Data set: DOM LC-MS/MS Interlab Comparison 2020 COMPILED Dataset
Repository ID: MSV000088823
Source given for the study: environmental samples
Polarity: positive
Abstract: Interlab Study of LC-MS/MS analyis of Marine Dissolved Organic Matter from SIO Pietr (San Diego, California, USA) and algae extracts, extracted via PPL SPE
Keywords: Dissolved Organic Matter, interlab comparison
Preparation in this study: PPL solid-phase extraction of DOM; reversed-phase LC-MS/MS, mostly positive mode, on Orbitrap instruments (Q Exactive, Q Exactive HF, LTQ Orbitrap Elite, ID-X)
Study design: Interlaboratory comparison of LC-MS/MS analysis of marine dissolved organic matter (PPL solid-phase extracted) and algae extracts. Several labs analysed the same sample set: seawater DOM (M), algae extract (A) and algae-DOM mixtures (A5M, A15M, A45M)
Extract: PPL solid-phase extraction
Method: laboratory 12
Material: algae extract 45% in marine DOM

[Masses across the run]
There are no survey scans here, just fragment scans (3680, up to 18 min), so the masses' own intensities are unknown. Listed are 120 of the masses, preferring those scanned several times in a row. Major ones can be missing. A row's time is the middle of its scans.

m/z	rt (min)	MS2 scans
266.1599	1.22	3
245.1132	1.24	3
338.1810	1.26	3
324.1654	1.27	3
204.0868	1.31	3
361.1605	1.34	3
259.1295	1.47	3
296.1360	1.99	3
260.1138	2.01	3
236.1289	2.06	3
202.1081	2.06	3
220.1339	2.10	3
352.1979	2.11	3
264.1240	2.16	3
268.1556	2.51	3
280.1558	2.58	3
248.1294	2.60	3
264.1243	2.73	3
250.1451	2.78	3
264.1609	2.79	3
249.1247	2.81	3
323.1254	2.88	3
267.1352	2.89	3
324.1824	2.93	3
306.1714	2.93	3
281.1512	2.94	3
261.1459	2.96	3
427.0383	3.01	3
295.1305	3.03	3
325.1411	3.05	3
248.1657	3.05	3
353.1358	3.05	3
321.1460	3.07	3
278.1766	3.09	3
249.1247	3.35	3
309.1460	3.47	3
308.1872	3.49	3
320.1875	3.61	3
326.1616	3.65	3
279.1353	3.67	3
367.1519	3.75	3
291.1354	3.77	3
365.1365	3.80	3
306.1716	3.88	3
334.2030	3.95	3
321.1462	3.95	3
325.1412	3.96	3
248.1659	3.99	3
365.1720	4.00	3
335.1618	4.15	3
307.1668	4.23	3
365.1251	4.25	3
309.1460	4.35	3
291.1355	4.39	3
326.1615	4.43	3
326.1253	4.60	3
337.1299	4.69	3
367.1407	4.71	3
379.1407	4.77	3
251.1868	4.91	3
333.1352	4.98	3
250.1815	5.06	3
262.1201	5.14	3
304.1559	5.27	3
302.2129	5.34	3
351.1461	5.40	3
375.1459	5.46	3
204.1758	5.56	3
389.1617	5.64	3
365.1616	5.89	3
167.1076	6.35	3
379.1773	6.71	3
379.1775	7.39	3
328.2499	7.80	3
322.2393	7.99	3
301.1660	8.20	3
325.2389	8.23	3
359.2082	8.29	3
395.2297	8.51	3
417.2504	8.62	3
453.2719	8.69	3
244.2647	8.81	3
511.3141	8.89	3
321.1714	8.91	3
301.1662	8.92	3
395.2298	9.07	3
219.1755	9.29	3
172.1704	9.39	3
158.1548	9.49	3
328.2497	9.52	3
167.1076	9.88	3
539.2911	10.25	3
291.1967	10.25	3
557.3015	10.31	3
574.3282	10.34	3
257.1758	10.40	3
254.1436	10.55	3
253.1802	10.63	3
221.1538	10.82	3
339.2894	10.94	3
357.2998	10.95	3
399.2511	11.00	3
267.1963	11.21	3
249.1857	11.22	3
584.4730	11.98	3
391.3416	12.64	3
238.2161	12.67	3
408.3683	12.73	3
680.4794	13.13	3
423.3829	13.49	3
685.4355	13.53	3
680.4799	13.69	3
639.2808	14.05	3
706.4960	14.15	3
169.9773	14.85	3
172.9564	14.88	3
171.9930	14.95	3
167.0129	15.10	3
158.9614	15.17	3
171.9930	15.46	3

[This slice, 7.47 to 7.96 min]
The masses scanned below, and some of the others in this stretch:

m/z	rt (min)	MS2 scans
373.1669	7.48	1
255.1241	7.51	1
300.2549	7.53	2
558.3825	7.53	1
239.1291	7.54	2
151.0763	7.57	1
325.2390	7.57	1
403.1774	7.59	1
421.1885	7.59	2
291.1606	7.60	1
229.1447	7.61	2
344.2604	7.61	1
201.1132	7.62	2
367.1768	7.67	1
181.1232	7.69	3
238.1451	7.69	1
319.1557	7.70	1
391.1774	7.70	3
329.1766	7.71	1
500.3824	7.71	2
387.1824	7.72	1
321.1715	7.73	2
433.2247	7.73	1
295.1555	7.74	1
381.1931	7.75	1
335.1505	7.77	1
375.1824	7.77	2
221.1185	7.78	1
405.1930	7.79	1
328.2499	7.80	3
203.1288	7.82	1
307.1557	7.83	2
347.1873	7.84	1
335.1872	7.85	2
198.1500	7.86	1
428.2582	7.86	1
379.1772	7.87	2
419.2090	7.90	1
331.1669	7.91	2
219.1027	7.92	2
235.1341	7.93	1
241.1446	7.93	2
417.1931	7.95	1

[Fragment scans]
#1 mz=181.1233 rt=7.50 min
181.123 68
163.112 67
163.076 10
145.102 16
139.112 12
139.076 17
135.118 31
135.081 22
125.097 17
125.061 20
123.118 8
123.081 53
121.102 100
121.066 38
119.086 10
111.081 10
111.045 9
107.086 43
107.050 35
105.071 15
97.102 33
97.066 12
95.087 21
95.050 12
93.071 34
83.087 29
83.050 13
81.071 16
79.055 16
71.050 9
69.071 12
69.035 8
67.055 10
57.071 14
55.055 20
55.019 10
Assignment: Composition C11H17O2+; not identified further.
Fragment ions: 55.019: C3H3O+ (C8H14O lost) | 55.055: C4H7+ (C7H10O2 lost) | 57.071: C4H9+ (C7H8O2 lost) | 67.055: C5H7+ (C6H10O2 lost) | 69.035: C4H5O+ (C7H12O lost) | 69.071: C5H9+ (C6H8O2 lost) | 71.050: C4H7O+ (C7H10O lost) | 79.055: C6H7+ (C5H10O2 lost) | 81.071: C6H9+ (C5H8O2 lost) | 83.050: C5H7O+ (C6H10O lost) | 83.087: C6H11+ (C5H6O2 lost) | 93.071: C7H9+ (C4H8O2 lost) | 95.050: C6H7O+ (C5H10O lost) | 95.087: C7H11+ (C4H6O2 lost) | 97.066: C6H9O+ (C5H8O lost) | 97.102: C7H13+ (C4H4O2 lost) | 105.071: C8H9+ (C3H8O2 lost) | 107.050: C7H7O+ (C4H10O lost) | 107.086: C8H11+ (C3H6O2 lost) | 111.045: C6H7O2+ (C5H10 lost) | 111.081: C7H11O+ (C4H6O lost) | 119.086: C9H11+ (C2H6O2 lost) | 121.066: C8H9O+ (C3H8O lost) | 123.118: C9H15+ (C2H2O2 lost) | 125.061: C7H9O2+ (C4H8 lost) | 125.097: C8H13O+ (C3H4O lost) | 135.118: C10H15+ (CH2O2 lost) | 139.076: C8H11O2+ (C3H6 lost) | 139.112: C9H15O+ (C2H2O lost) | 145.102: C11H13+ (2 H2O lost) | 163.112: C11H15O+ (H2O lost) | 181.123: precursor

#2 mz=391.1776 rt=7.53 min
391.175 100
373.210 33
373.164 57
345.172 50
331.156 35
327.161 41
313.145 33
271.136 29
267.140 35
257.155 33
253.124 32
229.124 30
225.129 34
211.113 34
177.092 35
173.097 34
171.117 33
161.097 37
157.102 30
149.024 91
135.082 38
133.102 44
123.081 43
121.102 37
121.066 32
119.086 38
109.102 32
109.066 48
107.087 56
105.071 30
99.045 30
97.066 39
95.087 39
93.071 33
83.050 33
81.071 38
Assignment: Ion C21H27O7+, likely [M+H]+ of C21H26O7; structure open.
Fragment ions: 81.071: C6H9+ | 83.050: C5H7O+ | 93.071: C7H9+ | 95.087: C7H11+ | 97.066: C6H9O+ | 99.045: C5H7O2+ | 105.071: C8H9+ | 107.087: C8H11+ | 109.066: C7H9O+ | 109.102: C8H13+ | 119.086: C9H11+ | 121.066: C8H9O+ | 149.024: C8H5O3+ | 157.102: C12H13+ | 161.097: C11H13O+ | 171.117: C13H15+ | 173.097: C12H13O+ | 177.092: C11H13O2+ | 211.113: C15H15O+ (C6H12O6 lost) | 225.129: C16H17O+ (C5H10O6 lost) | 229.124: C15H17O2+ (C6H10O5 lost) | 253.124: C17H17O2+ (C4H10O5 lost) | 257.155: C17H21O2+ (C4H6O5 lost) | 267.140: C18H19O2+ (C3H8O5 lost) | 271.136: C17H19O3+ (C4H8O4 lost) | 313.145: C19H21O4+ (C2H6O3 lost) | 327.161: C20H23O4+ (CH2O2 + H2O lost) | 331.156: C19H23O5+ (C2H4O2 lost) | 345.172: C20H25O5+ (CH2O2 lost) | 391.175: precursor

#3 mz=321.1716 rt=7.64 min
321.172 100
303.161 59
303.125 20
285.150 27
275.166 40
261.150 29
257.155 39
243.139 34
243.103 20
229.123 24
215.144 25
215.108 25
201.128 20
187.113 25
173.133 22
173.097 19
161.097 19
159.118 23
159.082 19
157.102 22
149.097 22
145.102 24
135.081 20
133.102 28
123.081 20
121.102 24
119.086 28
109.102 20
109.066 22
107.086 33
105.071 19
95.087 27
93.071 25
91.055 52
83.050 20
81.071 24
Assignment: Ion C18H25O5+, likely [M+H]+ of C18H24O5; structure open.
Fragment ions: 81.071: C6H9+ | 83.050: C5H7O+ | 91.055: C7H7+ | 93.071: C7H9+ | 95.087: C7H11+ | 105.071: C8H9+ | 107.086: C8H11+ | 109.066: C7H9O+ | 109.102: C8H13+ | 119.086: C9H11+ | 145.102: C11H13+ (C7H12O5 lost) | 149.097: C10H13O+ (C8H12O4 lost) | 157.102: C12H13+ (C6H12O5 lost) | 159.082: C11H11O+ (C7H14O4 lost) | 159.118: C12H15+ (C6H10O5 lost) | 161.097: C11H13O+ (C7H12O4 lost) | 173.097: C12H13O+ (C6H12O4 lost) | 173.133: C13H17+ (C5H8O5 lost) | 187.113: C13H15O+ (C5H10O4 lost) | 201.128: C14H17O+ (C4H8O4 lost) | 215.108: C14H15O2+ (C4H10O3 lost) | 215.144: C15H19O+ (C3H6O4 lost) | 229.123: C15H17O2+ (C3H8O3 lost) | 243.103: C15H15O3+ | 243.139: C16H19O2+ (C2H6O3 lost) | 257.155: C17H21O2+ (CH2O2 + H2O lost) | 261.150: C16H21O3+ (C2H4O2 lost) | 275.166: C17H23O3+ (CH2O2 lost) | 285.150: C18H21O3+ (2 H2O lost) | 303.161: C18H23O4+ (H2O lost) | 321.172: precursor

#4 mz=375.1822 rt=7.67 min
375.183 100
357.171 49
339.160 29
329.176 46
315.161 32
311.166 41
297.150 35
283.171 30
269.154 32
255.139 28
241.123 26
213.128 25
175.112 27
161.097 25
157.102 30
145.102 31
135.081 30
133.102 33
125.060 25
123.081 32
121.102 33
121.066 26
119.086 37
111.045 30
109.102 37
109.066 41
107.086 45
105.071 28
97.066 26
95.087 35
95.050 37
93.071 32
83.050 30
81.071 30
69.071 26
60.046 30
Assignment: Ion C21H27O6+, likely [M+H]+ of C21H26O6; structure open.
Ranked candidates for C21H26O6 [M+H]+: 0.15 CC(C)C12OC1C1OC13C1(C)CCC4=C(COC4=O)C1CC1(C)OC13C2O | 0.12 Picrasin b, COC1=C(C)C2CC(=O)OC3CC4C(C)=CC(O)C(=O)C4(C)C(C1=O)C32C | 0.09 CC(C)C12OC1(C)C1OC13C1(C)CCC4=C(COC4=O)C1CC1OC13C2O | 0.07 CC(C)C12OC1C1OC13C1(C)CCC4=C(COC4=O)C1CC1OC13C2(C)O | 0.57 none of these
Fragment ions: 69.071: C5H9+ | 81.071: C6H9+ | 83.050: C5H7O+ | 93.071: C7H9+ | 95.050: C6H7O+ | 95.087: C7H11+ | 97.066: C6H9O+ | 105.071: C8H9+ | 107.086: C8H11+ | 109.066: C7H9O+ | 109.102: C8H13+ | 111.045: C6H7O2+ | 119.086: C9H11+ | 121.066: C8H9O+ | 125.060: C7H9O2+ | 145.102: C11H13+ | 157.102: C12H13+ | 161.097: C11H13O+ | 175.112: C12H15O+ | 213.128: C15H17O+ (C6H10O5 lost) | 241.123: C16H17O2+ (C5H10O4 lost) | 255.139: C17H19O2+ (C4H8O4 lost) | 269.154: C18H21O2+ (C3H6O4 lost) | 283.171: C19H23O2+ (C2H4O4 lost) | 297.150: C19H21O3+ (C2H6O3 lost) | 311.166: C20H23O3+ (CH2O2 + H2O lost) | 315.161: C19H23O4+ (C2H4O2 lost) | 329.176: C20H25O4+ (CH2O2 lost) | 339.160: C21H23O4+ (2 H2O lost) | 357.171: C21H25O5+ (H2O lost) | 375.183: precursor

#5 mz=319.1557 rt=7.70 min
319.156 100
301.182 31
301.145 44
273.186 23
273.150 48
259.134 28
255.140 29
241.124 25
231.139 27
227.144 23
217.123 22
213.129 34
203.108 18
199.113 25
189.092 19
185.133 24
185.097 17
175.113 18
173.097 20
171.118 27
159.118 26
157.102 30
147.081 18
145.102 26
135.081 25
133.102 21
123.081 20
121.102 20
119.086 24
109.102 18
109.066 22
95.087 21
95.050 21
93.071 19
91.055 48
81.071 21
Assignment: Composition C18H23O5+; not identified further.
Fragment ions: 81.071: C6H9+ | 91.055: C7H7+ | 93.071: C7H9+ | 95.050: C6H7O+ | 95.087: C7H11+ | 109.066: C7H9O+ | 109.102: C8H13+ | 119.086: C9H11+ | 145.102: C11H13+ (C7H10O5 lost) | 147.081: C10H11O+ (C8H12O4 lost) | 157.102: C12H13+ (C6H10O5 lost) | 159.118: C12H15+ (C6H8O5 lost) | 171.118: C13H15+ (C5H8O5 lost) | 173.097: C12H13O+ (C6H10O4 lost) | 175.113: C12H15O+ (C6H8O4 lost) | 185.097: C13H13O+ (C5H10O4 lost) | 185.133: C14H17+ (C4H6O5 lost) | 189.092: C12H13O2+ (C6H10O3 lost) | 199.113: C14H15O+ (C4H8O4 lost) | 203.108: C13H15O2+ (C5H8O3 lost) | 213.129: C15H17O+ (C3H6O4 lost) | 217.123: C14H17O2+ (C4H6O3 lost) | 227.144: C16H19O+ (C2H4O4 lost) | 231.139: C15H19O2+ (C3H4O3 lost) | 241.124: C16H17O2+ (C2H6O3 lost) | 255.140: C17H19O2+ (CH2O2 + H2O lost) | 259.134: C16H19O3+ (C2H4O2 lost) | 273.150: C17H21O3+ (CH2O2 lost) | 301.145: C18H21O4+ (H2O lost) | 319.156: precursor

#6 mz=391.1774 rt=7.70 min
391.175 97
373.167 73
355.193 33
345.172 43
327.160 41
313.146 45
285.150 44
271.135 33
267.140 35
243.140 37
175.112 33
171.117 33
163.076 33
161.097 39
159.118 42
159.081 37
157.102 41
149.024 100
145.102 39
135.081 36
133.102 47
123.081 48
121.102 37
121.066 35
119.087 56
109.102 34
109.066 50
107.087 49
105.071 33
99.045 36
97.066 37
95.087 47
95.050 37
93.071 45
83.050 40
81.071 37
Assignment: Ion C21H27O7+, likely [M+H]+ of C21H26O7; structure open.
Ranked candidates for C21H26O7 [M+H]+: 0.06 CC1C(C)C23C(OC(=O)C2C)OC24C(=O)OC1C32C(C)C1OC(=O)C(C)C14C | 0.04 COC1C(=O)C=C(C)C2CC3OC(=O)CC4C(C)C(=O)C5(O)OCC34C5C21C | 0.90 none of these
Fragment ions: 81.071: C6H9+ | 83.050: C5H7O+ | 93.071: C7H9+ | 95.050: C6H7O+ | 95.087: C7H11+ | 97.066: C6H9O+ | 99.045: C5H7O2+ | 105.071: C8H9+ | 107.087: C8H11+ | 109.066: C7H9O+ | 109.102: C8H13+ | 119.087: C9H11+ | 121.066: C8H9O+ | 145.102: C11H13+ | 149.024: C8H5O3+ | 157.102: C12H13+ | 159.081: C11H11O+ | 159.118: C12H15+ | 161.097: C11H13O+ | 163.076: C10H11O2+ | 171.117: C13H15+ | 175.112: C12H15O+ | 243.140: C16H19O2+ (C5H8O5 lost) | 267.140: C18H19O2+ (C3H8O5 lost) | 271.135: C17H19O3+ (C4H8O4 lost) | 285.150: C18H21O3+ (C3H6O4 lost) | 313.146: C19H21O4+ (C2H6O3 lost) | 327.160: C20H23O4+ (CH2O2 + H2O lost) | 345.172: C20H25O5+ (CH2O2 lost) | 373.167: C21H25O6+ (H2O lost) | 391.175: precursor

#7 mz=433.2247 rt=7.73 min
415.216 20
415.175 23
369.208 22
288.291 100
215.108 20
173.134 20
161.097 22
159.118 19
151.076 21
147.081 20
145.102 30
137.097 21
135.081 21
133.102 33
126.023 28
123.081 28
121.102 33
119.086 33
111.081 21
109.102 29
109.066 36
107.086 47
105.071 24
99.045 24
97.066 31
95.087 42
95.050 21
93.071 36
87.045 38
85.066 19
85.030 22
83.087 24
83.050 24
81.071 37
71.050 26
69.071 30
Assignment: Ion C24H33O7+, likely [M+H]+ of C24H32O7; structure open.
Fragment ions: 69.071: C5H9+ | 71.050: C4H7O+ | 81.071: C6H9+ | 83.050: C5H7O+ | 83.087: C6H11+ | 85.030: C4H5O2+ | 85.066: C5H9O+ | 87.045: C4H7O2+ | 93.071: C7H9+ | 95.050: C6H7O+ | 95.087: C7H11+ | 97.066: C6H9O+ | 99.045: C5H7O2+ | 105.071: C8H9+ | 107.086: C8H11+ | 109.066: C7H9O+ | 109.102: C8H13+ | 111.081: C7H11O+ | 119.086: C9H11+ | 137.097: C9H13O+ | 145.102: C11H13+ | 147.081: C10H11O+ | 151.076: C9H11O2+ | 159.118: C12H15+ | 161.097: C11H13O+ | 173.134: C13H17+ | 215.108: C14H15O2+ | 369.208: C23H29O4+ (CH2O2 + H2O lost) | 415.216: C24H31O6+ (H2O lost)

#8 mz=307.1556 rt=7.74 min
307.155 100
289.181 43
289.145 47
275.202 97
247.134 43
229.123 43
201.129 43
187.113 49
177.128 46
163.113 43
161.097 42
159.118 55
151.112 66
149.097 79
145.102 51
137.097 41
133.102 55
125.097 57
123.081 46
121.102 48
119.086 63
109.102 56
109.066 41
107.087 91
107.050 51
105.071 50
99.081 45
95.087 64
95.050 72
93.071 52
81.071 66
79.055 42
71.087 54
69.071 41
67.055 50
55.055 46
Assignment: Ion C17H23O5+, likely [M+H]+ of C17H22O5; structure open.
Fragment ions: 55.055: C4H7+ | 67.055: C5H7+ | 69.071: C5H9+ | 71.087: C5H11+ | 79.055: C6H7+ | 81.071: C6H9+ | 93.071: C7H9+ | 95.050: C6H7O+ | 95.087: C7H11+ | 99.081: C6H11O+ | 105.071: C8H9+ | 107.050: C7H7O+ | 107.087: C8H11+ | 109.066: C7H9O+ (C10H14O4 lost) | 109.102: C8H13+ (C9H10O5 lost) | 119.086: C9H11+ (C8H12O5 lost) | 125.097: C8H13O+ (C9H10O4 lost) | 137.097: C9H13O+ (C8H10O4 lost) | 145.102: C11H13+ (C6H10O5 lost) | 149.097: C10H13O+ (C7H10O4 lost) | 151.112: C10H15O+ (C7H8O4 lost) | 159.118: C12H15+ (C5H8O5 lost) | 161.097: C11H13O+ (C6H10O4 lost) | 163.113: C11H15O+ (C6H8O4 lost) | 177.128: C12H17O+ (C5H6O4 lost) | 187.113: C13H15O+ (C4H8O4 lost) | 201.129: C14H17O+ (C3H6O4 lost) | 229.123: C15H17O2+ (C2H6O3 lost) | 247.134: C15H19O3+ (C2H4O2 lost) | 289.145: C17H21O4+ (H2O lost) | 307.155: precursor

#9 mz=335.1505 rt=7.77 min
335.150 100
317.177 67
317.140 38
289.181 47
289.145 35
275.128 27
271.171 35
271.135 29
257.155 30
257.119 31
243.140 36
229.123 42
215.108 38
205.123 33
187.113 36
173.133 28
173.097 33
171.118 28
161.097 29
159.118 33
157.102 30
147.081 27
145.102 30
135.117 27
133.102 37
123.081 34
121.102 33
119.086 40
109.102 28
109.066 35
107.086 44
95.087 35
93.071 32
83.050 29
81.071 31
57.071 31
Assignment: Tentative composition C18H23O6+.
Fragment ions: 57.071: C4H9+ | 81.071: C6H9+ | 83.050: C5H7O+ | 93.071: C7H9+ | 95.087: C7H11+ | 107.086: C8H11+ | 109.066: C7H9O+ | 109.102: C8H13+ | 119.086: C9H11+ | 135.117: C10H15+ | 145.102: C11H13+ (C7H10O6 lost) | 147.081: C10H11O+ (C8H12O5 lost) | 157.102: C12H13+ (C6H10O6 lost) | 159.118: C12H15+ (C6H8O6 lost) | 161.097: C11H13O+ (C7H10O5 lost) | 171.118: C13H15+ (C5H8O6 lost) | 173.097: C12H13O+ (C6H10O5 lost) | 173.133: C13H17+ (C5H6O6 lost) | 187.113: C13H15O+ (C5H8O5 lost) | 205.123: C13H17O2+ (C5H6O4 lost) | 215.108: C14H15O2+ (C4H8O4 lost) | 229.123: C15H17O2+ (C3H6O4 lost) | 243.140: C16H19O2+ (C2H4O4 lost) | 257.119: C16H17O3+ (C2H6O3 lost) | 257.155: C17H21O2+ (CH2O4 lost) | 271.135: C17H19O3+ (CH2O2 + H2O lost) | 275.128: C16H19O4+ (C2H4O2 lost) | 289.145: C17H21O4+ (CH2O2 lost) | 317.140: C18H21O5+ (H2O lost) | 335.150: precursor

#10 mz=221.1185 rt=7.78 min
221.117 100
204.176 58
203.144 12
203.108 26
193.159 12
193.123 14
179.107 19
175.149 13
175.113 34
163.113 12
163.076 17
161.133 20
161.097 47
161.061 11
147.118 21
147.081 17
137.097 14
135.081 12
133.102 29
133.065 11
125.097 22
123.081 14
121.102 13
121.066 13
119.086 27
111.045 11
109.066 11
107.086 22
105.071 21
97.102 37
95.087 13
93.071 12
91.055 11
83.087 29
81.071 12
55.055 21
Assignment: Composition C13H17O3+; not identified further.
Fragment ions: 55.055: C4H7+ (C9H10O3 lost) | 81.071: C6H9+ (C7H8O3 lost) | 83.087: C6H11+ (C7H6O3 lost) | 91.055: C7H7+ (C6H10O3 lost) | 93.071: C7H9+ (C6H8O3 lost) | 95.087: C7H11+ (C6H6O3 lost) | 97.102: C7H13+ (C6H4O3 lost) | 105.071: C8H9+ (C5H8O3 lost) | 107.086: C8H11+ (C5H6O3 lost) | 109.066: C7H9O+ (C6H8O2 lost) | 111.045: C6H7O2+ (C7H10O lost) | 119.086: C9H11+ (C4H6O3 lost) | 121.066: C8H9O+ (C5H8O2 lost) | 125.097: C8H13O+ (C5H4O2 lost) | 133.065: C9H9O+ (C4H8O2 lost) | 137.097: C9H13O+ (C4H4O2 lost) | 147.081: C10H11O+ (C3H6O2 lost) | 147.118: C11H15+ (C2H2O3 lost) | 161.061: C10H9O2+ (C3H8O lost) | 161.097: C11H13O+ (C2H4O2 lost) | 163.076: C10H11O2+ (C3H6O lost) | 163.113: C11H15O+ (C2H2O2 lost) | 175.113: C12H15O+ (CH2O2 lost) | 179.107: C11H15O2+ (C2H2O lost) | 193.123: C12H17O2+ (CO lost) | 203.108: C13H15O2+ (H2O lost) | 221.117: precursor

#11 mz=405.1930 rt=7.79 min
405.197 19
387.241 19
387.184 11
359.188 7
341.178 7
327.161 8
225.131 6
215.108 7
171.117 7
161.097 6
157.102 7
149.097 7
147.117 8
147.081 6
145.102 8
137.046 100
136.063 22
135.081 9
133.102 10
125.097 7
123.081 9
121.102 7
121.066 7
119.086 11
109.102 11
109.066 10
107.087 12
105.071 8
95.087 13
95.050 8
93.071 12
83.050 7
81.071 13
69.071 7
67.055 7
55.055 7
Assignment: Ion C22H29O7+, likely [M+H]+ of C22H28O7; structure open. Some main peaks are unassigned, so the spectrum may be mixed.

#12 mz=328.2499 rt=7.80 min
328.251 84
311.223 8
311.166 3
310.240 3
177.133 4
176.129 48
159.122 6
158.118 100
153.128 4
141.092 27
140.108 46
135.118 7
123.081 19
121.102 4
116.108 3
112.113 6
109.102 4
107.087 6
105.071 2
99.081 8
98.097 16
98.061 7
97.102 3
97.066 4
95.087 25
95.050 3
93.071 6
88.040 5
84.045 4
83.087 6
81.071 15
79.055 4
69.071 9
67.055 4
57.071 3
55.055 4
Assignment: [M+H]+ of C18H33NO4; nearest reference CC(C)CC1NC(=O)CCCCCCCC(C)OC(=O)CC1O, or a close isomer.
Fragment ions: 107.087: C8H11+ | 112.113: C7H14N+ | 116.108: C6H14NO+ | 135.118: C10H15+ (C8H19NO4 lost) | 140.108: C8H14NO+ (C10H20O3 lost) | 158.118: C8H16NO2+ (C10H18O2 lost) | 176.129: C8H18NO3+ (C10H16O lost) | 310.240: C18H32NO3+ (H2O lost) | 328.251: precursor

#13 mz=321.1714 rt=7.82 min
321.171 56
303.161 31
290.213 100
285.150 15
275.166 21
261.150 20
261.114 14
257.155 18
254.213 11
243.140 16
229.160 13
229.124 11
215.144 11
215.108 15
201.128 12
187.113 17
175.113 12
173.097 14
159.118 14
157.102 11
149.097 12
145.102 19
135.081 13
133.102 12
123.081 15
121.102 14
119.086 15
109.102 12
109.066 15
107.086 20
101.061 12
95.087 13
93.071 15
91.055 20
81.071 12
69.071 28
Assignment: Ion C18H25O5+, likely [M+H]+ of C18H24O5; structure open.
Fragment ions: 69.071: C5H9+ | 81.071: C6H9+ | 91.055: C7H7+ | 93.071: C7H9+ | 95.087: C7H11+ | 101.061: C5H9O2+ | 107.086: C8H11+ | 109.066: C7H9O+ | 109.102: C8H13+ | 119.086: C9H11+ | 145.102: C11H13+ (C7H12O5 lost) | 149.097: C10H13O+ (C8H12O4 lost) | 157.102: C12H13+ (C6H12O5 lost) | 159.118: C12H15+ (C6H10O5 lost) | 173.097: C12H13O+ (C6H12O4 lost) | 175.113: C12H15O+ (C6H10O4 lost) | 187.113: C13H15O+ (C5H10O4 lost) | 201.128: C14H17O+ (C4H8O4 lost) | 215.108: C14H15O2+ (C4H10O3 lost) | 215.144: C15H19O+ (C3H6O4 lost) | 229.124: C15H17O2+ (C3H8O3 lost) | 229.160: C16H21O+ (C2H4O4 lost) | 243.140: C16H19O2+ (C2H6O3 lost) | 257.155: C17H21O2+ (CH2O2 + H2O lost) | 261.114: C15H17O4+ (C3H8O lost) | 261.150: C16H21O3+ (C2H4O2 lost) | 275.166: C17H23O3+ (CH2O2 lost) | 285.150: C18H21O3+ (2 H2O lost) | 303.161: C18H23O4+ (H2O lost) | 321.171: precursor

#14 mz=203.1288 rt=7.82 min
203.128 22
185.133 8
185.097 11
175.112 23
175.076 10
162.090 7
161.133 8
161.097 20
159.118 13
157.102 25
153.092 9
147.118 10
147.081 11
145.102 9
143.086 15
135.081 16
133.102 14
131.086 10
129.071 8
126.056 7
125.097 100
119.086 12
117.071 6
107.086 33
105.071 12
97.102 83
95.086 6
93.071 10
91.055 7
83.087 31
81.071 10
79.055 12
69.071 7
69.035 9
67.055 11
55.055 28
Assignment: Tentatively COC(=O)CCCCCCCC(=O)O (C10H18O4, [M+H]+).
Ranked candidates for C10H18O4 [M+H]+: 0.60 COC(=O)CCCCCCCC(=O)O | 0.09 Sebacic acid, O=C(O)CCCCCCCCC(=O)O | 0.31 none of these
Fragment ions: 55.055: C4H7+ (C6H12O4 lost) | 67.055: C5H7+ (C5H12O4 lost) | 69.035: C4H5O+ (C6H14O3 lost) | 69.071: C5H9+ (C5H10O4 lost) | 79.055: C6H7+ | 81.071: C6H9+ (C4H10O4 lost) | 83.087: C6H11+ (C4H8O4 lost) | 91.055: C7H7+ | 93.071: C7H9+ | 95.086: C7H11+ (C3H8O4 lost) | 97.102: C7H13+ (C3H6O4 lost) | 105.071: C8H9+ | 107.086: C8H11+ | 117.071: C9H9+ | 119.086: C9H11+ | 125.097: C8H13O+ (C2H6O3 lost) | 131.086: C10H11+ | 153.092: C9H13O2+ | 203.128: precursor

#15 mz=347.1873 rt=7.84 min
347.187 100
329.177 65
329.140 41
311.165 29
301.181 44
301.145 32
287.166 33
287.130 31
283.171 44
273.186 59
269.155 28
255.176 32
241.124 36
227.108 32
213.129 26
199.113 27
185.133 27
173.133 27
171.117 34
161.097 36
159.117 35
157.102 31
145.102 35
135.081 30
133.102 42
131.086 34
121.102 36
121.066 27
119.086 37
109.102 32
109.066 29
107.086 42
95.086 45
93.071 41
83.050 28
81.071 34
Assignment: Composition C20H27O5+; not identified further.
Fragment ions: 81.071: C6H9+ | 83.050: C5H7O+ | 93.071: C7H9+ | 95.086: C7H11+ | 107.086: C8H11+ | 109.066: C7H9O+ | 109.102: C8H13+ | 119.086: C9H11+ | 121.066: C8H9O+ | 131.086: C10H11+ | 145.102: C11H13+ | 157.102: C12H13+ (C8H14O5 lost) | 159.117: C12H15+ (C8H12O5 lost) | 161.097: C11H13O+ (C9H14O4 lost) | 171.117: C13H15+ (C7H12O5 lost) | 173.133: C13H17+ (C7H10O5 lost) | 185.133: C14H17+ (C6H10O5 lost) | 199.113: C14H15O+ (C6H12O4 lost) | 213.129: C15H17O+ (C5H10O4 lost) | 227.108: C15H15O2+ (C5H12O3 lost) | 241.124: C16H17O2+ (C4H10O3 lost) | 255.176: C18H23O+ (C2H4O4 lost) | 269.155: C18H21O2+ (C2H6O3 lost) | 273.186: C18H25O2+ (C2H2O3 lost) | 283.171: C19H23O2+ (CH2O2 + H2O lost) | 287.130: C17H19O4+ (C3H8O lost) | 287.166: C18H23O3+ (C2H4O2 lost) | 301.145: C18H21O4+ (C2H6O lost) | 301.181: C19H25O3+ (CH2O2 lost) | 311.165: C20H23O3+ (2 H2O lost) | 329.177: C20H25O4+ (H2O lost) | 347.187: precursor

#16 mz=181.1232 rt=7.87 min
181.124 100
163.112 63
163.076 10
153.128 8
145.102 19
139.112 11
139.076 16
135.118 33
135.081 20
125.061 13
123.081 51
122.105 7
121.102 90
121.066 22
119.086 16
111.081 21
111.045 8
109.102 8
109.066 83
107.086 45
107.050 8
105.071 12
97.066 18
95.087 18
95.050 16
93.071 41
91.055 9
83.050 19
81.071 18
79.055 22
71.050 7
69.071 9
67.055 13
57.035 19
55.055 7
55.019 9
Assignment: Composition C11H17O2+; not identified further.
Fragment ions: 55.019: C3H3O+ (C8H14O lost) | 55.055: C4H7+ (C7H10O2 lost) | 57.035: C3H5O+ (C8H12O lost) | 67.055: C5H7+ (C6H10O2 lost) | 69.071: C5H9+ (C6H8O2 lost) | 71.050: C4H7O+ (C7H10O lost) | 79.055: C6H7+ (C5H10O2 lost) | 81.071: C6H9+ (C5H8O2 lost) | 83.050: C5H7O+ (C6H10O lost) | 91.055: C7H7+ (C4H10O2 lost) | 93.071: C7H9+ (C4H8O2 lost) | 95.050: C6H7O+ (C5H10O lost) | 95.087: C7H11+ (C4H6O2 lost) | 97.066: C6H9O+ (C5H8O lost) | 105.071: C8H9+ (C3H8O2 lost) | 107.050: C7H7O+ (C4H10O lost) | 107.086: C8H11+ (C3H6O2 lost) | 109.066: C7H9O+ (C4H8O lost) | 109.102: C8H13+ (C3H4O2 lost) | 111.045: C6H7O2+ (C5H10 lost) | 111.081: C7H11O+ (C4H6O lost) | 119.086: C9H11+ (C2H6O2 lost) | 121.066: C8H9O+ (C3H8O lost) | 125.061: C7H9O2+ (C4H8 lost) | 135.118: C10H15+ (CH2O2 lost) | 139.076: C8H11O2+ (C3H6 lost) | 139.112: C9H15O+ (C2H2O lost) | 145.102: C11H13+ (2 H2O lost) | 153.128: C10H17O+ (CO lost) | 163.112: C11H15O+ (H2O lost) | 181.124: precursor

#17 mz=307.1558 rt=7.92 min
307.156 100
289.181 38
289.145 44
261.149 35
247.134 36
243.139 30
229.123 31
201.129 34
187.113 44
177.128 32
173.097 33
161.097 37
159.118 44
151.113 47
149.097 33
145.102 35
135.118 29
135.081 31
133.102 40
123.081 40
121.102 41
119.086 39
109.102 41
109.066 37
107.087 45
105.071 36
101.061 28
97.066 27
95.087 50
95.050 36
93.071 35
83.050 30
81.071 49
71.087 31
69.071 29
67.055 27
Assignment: Ion C17H23O5+, likely [M+H]+ of C17H22O5; structure open.
Fragment ions: 67.055: C5H7+ | 69.071: C5H9+ | 71.087: C5H11+ | 81.071: C6H9+ | 83.050: C5H7O+ | 93.071: C7H9+ | 95.050: C6H7O+ | 95.087: C7H11+ | 97.066: C6H9O+ | 101.061: C5H9O2+ | 105.071: C8H9+ | 107.087: C8H11+ | 109.066: C7H9O+ (C10H14O4 lost) | 109.102: C8H13+ (C9H10O5 lost) | 119.086: C9H11+ (C8H12O5 lost) | 135.118: C10H15+ (C7H8O5 lost) | 145.102: C11H13+ (C6H10O5 lost) | 149.097: C10H13O+ (C7H10O4 lost) | 151.113: C10H15O+ (C7H8O4 lost) | 159.118: C12H15+ (C5H8O5 lost) | 161.097: C11H13O+ (C6H10O4 lost) | 173.097: C12H13O+ (C5H10O4 lost) | 177.128: C12H17O+ (C5H6O4 lost) | 187.113: C13H15O+ (C4H8O4 lost) | 201.129: C14H17O+ (C3H6O4 lost) | 229.123: C15H17O2+ (C2H6O3 lost) | 243.139: C16H19O2+ (CH2O2 + H2O lost) | 247.134: C15H19O3+ (C2H4O2 lost) | 261.149: C16H21O3+ (CH2O2 lost) | 289.145: C17H21O4+ (H2O lost) | 307.156: precursor

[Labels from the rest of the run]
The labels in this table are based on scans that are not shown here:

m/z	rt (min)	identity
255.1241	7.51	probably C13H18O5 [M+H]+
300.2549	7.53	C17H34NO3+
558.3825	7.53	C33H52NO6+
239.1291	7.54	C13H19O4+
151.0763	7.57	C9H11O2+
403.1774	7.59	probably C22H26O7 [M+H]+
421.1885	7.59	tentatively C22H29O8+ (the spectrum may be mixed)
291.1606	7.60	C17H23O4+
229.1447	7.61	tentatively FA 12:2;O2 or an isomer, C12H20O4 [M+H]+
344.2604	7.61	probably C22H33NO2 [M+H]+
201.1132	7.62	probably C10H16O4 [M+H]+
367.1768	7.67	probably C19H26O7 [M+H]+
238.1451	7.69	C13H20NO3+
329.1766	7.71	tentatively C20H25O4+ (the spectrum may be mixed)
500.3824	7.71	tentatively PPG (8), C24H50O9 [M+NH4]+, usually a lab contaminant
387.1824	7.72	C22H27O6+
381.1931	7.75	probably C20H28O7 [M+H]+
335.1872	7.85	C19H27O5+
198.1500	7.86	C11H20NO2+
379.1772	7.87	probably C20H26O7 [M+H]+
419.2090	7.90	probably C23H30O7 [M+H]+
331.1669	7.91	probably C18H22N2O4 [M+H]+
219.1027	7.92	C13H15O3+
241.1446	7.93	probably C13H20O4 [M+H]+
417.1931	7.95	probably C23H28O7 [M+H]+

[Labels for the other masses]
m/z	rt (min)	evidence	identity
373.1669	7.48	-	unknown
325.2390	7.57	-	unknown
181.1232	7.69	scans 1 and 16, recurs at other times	C11H17O2+ (perhaps background, or a peak's tail)
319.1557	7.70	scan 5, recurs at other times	C18H23O5+ (perhaps background, or a peak's tail)
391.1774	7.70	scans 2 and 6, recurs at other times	probably C21H26O7 [M+H]+ (perhaps background, or a peak's tail)
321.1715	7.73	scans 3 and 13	probably C18H24O5 [M+H]+
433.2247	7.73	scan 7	probably C24H32O7 [M+H]+
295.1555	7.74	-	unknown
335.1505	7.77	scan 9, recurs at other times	tentatively C18H23O6+ (perhaps background, or a peak's tail)
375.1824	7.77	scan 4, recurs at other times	probably C21H26O6 [M+H]+ (perhaps background, or a peak's tail)
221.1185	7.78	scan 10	C13H17O3+
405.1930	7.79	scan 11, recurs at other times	probably C22H28O7 [M+H]+ (the spectrum may be mixed) (perhaps background, or a peak's tail)
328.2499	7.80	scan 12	tentatively CC(C)CC1NC(=O)CCCCCCCC(C)OC(=O)CC1O or an isomer, C18H33NO4 [M+H]+
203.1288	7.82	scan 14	tentatively COC(=O)CCCCCCCC(=O)O, C10H18O4 [M+H]+
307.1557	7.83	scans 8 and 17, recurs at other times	probably C17H22O5 [M+H]+ (perhaps background, or a peak's tail)
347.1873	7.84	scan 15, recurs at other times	C20H27O5+ (perhaps background, or a peak's tail)
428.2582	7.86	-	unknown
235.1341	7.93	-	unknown